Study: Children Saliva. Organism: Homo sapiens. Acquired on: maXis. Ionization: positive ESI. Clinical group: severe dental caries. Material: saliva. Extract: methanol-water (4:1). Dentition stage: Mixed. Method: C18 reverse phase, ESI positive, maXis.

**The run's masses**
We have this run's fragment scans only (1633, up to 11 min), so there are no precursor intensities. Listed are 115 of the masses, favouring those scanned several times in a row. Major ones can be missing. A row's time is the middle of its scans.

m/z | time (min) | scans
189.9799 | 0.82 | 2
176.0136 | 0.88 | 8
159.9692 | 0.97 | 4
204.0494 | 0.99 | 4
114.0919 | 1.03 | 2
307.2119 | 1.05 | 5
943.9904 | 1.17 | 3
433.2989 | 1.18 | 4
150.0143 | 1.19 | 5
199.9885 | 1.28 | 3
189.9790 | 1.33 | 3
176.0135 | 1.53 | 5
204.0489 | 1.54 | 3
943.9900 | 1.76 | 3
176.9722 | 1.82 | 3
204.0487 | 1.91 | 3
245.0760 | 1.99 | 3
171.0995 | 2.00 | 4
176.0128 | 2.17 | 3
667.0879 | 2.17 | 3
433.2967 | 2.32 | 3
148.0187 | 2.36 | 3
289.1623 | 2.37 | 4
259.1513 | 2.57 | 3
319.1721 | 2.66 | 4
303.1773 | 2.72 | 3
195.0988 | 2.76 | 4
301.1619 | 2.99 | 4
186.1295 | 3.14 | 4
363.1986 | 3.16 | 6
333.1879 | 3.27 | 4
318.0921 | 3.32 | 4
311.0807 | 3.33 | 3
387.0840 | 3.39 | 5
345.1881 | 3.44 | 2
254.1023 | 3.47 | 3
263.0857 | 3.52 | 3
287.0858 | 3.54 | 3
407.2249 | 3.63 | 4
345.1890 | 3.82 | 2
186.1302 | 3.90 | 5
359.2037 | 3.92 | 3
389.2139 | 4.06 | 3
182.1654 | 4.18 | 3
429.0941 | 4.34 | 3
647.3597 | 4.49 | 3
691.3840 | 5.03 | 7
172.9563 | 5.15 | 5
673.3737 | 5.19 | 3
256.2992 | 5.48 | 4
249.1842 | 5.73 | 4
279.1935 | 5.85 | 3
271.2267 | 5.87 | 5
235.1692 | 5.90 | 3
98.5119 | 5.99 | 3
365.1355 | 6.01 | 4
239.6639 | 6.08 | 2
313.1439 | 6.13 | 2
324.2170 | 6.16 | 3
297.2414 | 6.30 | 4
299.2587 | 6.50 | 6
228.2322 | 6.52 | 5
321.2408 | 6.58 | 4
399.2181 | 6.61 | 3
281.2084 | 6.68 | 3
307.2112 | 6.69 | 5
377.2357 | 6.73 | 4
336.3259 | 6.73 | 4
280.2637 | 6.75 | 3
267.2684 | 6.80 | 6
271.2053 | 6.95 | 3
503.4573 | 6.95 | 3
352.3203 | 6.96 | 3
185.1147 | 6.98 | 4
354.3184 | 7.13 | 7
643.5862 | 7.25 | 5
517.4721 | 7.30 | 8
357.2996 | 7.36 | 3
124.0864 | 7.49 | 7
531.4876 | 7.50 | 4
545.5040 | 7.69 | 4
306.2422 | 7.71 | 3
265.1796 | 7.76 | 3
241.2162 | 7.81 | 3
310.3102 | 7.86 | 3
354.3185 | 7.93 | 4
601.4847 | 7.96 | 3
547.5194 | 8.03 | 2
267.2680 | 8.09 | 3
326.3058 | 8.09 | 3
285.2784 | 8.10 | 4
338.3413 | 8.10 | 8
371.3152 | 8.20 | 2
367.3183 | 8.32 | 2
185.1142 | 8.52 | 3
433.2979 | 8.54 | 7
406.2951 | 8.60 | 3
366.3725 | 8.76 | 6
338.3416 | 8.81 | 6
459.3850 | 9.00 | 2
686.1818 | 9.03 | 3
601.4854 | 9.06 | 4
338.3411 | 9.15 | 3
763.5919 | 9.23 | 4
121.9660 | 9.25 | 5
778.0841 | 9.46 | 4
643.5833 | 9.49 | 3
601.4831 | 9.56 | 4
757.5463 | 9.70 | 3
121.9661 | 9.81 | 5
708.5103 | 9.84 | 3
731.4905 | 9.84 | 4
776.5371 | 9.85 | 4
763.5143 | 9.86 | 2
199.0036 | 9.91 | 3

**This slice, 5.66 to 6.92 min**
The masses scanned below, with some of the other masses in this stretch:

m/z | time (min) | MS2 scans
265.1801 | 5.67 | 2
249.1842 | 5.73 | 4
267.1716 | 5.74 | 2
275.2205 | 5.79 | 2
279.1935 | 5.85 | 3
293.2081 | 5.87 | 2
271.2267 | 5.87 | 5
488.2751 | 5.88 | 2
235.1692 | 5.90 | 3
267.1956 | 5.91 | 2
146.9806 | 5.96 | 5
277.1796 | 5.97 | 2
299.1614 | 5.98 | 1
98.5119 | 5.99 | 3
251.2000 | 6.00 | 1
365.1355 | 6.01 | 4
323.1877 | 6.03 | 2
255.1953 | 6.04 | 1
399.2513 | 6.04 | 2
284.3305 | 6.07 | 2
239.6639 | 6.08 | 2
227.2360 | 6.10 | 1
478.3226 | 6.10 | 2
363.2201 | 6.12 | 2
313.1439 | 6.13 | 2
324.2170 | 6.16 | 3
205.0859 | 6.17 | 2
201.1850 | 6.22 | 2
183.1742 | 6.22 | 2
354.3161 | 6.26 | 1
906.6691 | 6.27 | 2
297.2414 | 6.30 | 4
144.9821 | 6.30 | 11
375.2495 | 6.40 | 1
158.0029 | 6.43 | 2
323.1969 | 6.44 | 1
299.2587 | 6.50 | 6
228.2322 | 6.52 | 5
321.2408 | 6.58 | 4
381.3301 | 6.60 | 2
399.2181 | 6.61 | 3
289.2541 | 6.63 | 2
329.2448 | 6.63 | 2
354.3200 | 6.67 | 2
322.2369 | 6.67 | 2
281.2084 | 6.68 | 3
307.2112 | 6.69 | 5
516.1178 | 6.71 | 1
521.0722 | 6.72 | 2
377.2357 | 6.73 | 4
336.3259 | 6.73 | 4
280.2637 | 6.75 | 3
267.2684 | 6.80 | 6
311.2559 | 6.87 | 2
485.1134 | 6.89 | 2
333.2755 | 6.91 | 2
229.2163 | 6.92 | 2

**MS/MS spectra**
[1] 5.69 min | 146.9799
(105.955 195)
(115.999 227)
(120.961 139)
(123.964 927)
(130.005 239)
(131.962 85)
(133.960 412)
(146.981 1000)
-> Likely inorganic or metal-containing ion. A better scan would help confirm this. Confidence 0.70.

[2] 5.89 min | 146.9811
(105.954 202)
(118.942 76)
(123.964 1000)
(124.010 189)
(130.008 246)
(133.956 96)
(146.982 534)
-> Likely inorganic or metal-containing ion. Confidence 0.80.

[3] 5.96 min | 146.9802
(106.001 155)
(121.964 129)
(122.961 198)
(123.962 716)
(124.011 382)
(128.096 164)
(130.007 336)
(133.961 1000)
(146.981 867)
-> Likely inorganic or metal-containing ion. Confidence 0.80.

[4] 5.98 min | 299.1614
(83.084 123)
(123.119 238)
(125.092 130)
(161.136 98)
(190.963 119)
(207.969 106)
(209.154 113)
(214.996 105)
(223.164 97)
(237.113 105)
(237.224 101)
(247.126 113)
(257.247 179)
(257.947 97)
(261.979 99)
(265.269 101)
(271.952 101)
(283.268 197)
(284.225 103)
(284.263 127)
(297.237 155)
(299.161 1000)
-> Tentative composition C17H24NaO3+. This ion alone may not settle the call. Much of the strong signal is not assigned to this ion.

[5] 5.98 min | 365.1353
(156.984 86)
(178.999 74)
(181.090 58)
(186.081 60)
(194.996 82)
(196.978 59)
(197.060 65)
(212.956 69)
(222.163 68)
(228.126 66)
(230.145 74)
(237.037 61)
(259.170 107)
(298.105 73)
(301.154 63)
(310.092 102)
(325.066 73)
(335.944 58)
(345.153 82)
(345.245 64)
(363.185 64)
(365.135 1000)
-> No confident formula. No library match.

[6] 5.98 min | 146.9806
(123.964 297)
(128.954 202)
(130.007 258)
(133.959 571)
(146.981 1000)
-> Likely inorganic or metal-containing ion. A better scan would help confirm this. Confidence 0.78.

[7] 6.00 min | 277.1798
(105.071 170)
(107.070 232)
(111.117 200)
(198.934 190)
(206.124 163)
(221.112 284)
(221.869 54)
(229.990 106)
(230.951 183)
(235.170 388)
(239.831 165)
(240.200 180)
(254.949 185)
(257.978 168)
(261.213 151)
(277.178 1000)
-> Tentative composition C17H25O3+.

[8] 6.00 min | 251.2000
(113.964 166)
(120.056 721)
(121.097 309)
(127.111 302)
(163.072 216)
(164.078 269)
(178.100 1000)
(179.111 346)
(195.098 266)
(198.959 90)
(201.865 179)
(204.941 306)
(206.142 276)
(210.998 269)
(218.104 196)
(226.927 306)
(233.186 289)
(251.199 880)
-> Composition C16H27O2+; not identified further. A better scan would help confirm this.

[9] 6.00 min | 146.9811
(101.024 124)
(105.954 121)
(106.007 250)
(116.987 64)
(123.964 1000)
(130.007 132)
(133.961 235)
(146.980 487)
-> Likely inorganic or metal-containing ion. Confidence 0.80.

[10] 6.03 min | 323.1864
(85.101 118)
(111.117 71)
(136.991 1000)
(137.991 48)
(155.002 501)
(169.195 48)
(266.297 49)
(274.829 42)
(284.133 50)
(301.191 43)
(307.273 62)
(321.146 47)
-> By mass alone: 111.117 C8H15+, 85.101 C6H13+. No confident formula. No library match.

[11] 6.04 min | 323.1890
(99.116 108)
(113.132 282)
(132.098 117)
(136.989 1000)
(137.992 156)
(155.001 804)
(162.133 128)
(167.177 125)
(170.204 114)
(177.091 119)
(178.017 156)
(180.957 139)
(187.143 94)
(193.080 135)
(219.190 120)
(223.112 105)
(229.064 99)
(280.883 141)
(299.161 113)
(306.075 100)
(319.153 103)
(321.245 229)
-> By mass alone: 113.132 C8H17+, 99.116 C7H15+. Candidate ion formulas, none certain: C18H28ClN2O+ 0.13; C15H31O5S+ 0.08. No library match.

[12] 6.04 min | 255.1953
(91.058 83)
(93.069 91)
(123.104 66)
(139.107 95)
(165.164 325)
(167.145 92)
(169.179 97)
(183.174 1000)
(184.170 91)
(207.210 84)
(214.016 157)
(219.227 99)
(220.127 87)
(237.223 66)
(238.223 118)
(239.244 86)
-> Tentative composition C15H27O3+. Confidence 0.77.
Peaks:
  m/z 93.069 C7H9+
  m/z 165.164 C12H21+ (C3H6O3 lost)
  m/z 183.174 C12H23O+ (C3H4O2 lost)

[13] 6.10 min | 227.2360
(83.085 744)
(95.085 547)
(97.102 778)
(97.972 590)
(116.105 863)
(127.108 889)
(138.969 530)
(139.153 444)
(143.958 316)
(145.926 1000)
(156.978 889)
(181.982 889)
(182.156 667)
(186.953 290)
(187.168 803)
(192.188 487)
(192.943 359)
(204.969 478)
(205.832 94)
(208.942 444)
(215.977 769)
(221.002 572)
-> By mass alone: 97.102 C7H13+, 83.085 C6H11+. No confident formula. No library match.

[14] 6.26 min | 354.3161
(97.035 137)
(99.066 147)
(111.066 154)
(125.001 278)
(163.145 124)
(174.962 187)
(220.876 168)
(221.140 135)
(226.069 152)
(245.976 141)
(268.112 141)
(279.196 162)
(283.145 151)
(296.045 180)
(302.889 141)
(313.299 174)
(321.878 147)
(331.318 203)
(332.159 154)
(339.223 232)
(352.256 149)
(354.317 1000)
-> By mass alone: 111.066 C4H7N4+, 99.066 C3H7N4+. No confident formula. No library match.

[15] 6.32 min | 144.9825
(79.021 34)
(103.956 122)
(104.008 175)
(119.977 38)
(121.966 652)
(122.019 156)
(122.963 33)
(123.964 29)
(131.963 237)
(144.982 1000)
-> Probably not a sample metabolite as such: iron adduct ion, FeC3H7NO2+. Confidence 0.96.

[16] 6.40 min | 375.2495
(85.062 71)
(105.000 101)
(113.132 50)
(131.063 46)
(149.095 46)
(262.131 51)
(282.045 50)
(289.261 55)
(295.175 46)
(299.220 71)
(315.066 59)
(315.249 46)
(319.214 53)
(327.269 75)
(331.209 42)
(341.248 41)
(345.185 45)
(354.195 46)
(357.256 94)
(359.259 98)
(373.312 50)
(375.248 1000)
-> By mass alone: 113.132 C8H17+. No confident formula. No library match.

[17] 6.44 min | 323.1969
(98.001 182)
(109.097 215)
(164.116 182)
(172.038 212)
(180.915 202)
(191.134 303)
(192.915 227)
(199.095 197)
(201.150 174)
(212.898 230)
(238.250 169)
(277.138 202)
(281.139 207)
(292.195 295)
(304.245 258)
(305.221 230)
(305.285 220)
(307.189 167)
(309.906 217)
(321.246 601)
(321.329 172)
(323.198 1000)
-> Tentative composition C20H28NaO2+. This ion alone may not settle the call. Much of the strong signal is not assigned to this ion.

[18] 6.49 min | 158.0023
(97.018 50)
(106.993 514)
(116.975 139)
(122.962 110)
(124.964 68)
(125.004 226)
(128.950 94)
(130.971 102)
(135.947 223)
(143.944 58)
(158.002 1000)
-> Likely inorganic or metal-containing ion. A better scan would help confirm this. Confidence 0.70.

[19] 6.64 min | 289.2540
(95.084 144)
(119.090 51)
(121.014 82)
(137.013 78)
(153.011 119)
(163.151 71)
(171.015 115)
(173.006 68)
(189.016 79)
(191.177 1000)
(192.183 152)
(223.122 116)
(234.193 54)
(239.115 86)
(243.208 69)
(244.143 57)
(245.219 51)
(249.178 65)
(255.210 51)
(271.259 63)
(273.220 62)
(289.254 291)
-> Tentative composition C20H33O+. A better scan would help confirm this. Much of the strong signal is not assigned to this ion.

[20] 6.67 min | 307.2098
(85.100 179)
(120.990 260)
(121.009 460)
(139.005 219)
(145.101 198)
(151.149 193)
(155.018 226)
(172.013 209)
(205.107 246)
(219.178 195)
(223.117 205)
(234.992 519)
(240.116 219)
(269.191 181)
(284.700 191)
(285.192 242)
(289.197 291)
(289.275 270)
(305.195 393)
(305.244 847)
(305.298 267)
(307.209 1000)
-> Tentative composition C19H31OS+. Much of the strong signal is not assigned to this ion.

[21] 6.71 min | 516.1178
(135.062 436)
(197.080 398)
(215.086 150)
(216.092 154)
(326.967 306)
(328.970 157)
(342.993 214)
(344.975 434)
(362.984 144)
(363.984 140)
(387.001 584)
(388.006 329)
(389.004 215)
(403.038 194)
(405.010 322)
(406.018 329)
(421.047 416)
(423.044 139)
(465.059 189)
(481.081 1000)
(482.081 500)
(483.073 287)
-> Mass differences fit H2O + NH3 to 481.081. No confident formula. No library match.

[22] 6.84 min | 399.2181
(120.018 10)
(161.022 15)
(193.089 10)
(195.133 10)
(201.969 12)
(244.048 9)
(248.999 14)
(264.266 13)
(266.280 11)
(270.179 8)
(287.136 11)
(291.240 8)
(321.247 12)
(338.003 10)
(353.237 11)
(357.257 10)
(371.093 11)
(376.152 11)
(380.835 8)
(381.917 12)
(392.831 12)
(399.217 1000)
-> Tentative composition C19H36NaO5S+. This ion alone may not settle the call.

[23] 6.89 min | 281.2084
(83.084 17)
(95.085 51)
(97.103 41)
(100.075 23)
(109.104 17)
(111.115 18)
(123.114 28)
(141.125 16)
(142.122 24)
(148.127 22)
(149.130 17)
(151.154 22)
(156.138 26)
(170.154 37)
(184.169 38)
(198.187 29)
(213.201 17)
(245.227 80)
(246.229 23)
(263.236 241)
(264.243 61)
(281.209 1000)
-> Tentative composition C15H30NaO3+. This ion alone may not settle the call.

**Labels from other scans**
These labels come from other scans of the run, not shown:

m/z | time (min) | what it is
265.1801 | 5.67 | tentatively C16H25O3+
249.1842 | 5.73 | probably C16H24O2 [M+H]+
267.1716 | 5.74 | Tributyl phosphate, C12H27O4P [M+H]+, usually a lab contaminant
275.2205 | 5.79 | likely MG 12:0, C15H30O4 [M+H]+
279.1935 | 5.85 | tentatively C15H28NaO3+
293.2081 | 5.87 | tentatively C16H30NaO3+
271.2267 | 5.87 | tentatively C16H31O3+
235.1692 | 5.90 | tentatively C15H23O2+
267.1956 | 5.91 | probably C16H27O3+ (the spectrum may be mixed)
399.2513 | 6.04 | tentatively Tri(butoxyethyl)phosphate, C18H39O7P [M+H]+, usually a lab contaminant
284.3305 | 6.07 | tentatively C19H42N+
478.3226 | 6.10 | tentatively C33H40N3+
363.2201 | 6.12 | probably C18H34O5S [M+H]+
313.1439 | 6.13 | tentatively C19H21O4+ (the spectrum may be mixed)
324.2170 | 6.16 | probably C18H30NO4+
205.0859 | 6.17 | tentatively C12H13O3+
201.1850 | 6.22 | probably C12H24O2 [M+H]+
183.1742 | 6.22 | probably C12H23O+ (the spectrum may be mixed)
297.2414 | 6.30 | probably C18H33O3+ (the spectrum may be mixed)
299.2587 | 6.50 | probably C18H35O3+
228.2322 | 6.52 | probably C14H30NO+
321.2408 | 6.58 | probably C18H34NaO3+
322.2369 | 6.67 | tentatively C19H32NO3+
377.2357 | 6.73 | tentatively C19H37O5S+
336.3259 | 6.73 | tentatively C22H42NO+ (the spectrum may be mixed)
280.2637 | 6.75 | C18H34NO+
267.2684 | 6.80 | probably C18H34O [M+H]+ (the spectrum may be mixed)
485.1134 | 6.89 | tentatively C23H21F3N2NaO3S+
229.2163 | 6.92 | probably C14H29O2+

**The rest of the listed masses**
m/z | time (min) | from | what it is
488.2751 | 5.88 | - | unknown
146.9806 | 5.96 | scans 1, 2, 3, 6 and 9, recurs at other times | probably an inorganic or metal-containing ion (perhaps background, or a peak's tail)
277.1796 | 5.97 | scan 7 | tentatively C17H25O3+
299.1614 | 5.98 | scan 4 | tentatively C17H24NaO3+ (the spectrum may be mixed)
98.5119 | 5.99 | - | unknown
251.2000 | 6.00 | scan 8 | probably C16H27O2+
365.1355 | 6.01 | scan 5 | unknown
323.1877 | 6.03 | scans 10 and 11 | unknown
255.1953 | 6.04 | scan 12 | tentatively C15H27O3+
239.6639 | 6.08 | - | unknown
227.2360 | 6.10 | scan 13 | unknown
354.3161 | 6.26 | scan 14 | unknown
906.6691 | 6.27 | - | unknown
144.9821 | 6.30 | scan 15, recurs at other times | probably an iron adduct ion (perhaps background, or a peak's tail)
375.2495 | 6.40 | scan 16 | unknown
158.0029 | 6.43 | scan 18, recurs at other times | probably an inorganic or metal-containing ion (perhaps background, or a peak's tail)
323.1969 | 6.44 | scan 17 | tentatively C20H28NaO2+ (the spectrum may be mixed)
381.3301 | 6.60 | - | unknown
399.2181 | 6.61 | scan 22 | tentatively C19H36NaO5S+
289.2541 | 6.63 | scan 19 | tentatively C20H33O+ (the spectrum may be mixed)
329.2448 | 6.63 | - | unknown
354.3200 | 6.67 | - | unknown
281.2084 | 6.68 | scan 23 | tentatively C15H30NaO3+
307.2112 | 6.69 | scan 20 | tentatively C19H31OS+ (the spectrum may be mixed)
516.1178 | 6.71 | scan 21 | unknown
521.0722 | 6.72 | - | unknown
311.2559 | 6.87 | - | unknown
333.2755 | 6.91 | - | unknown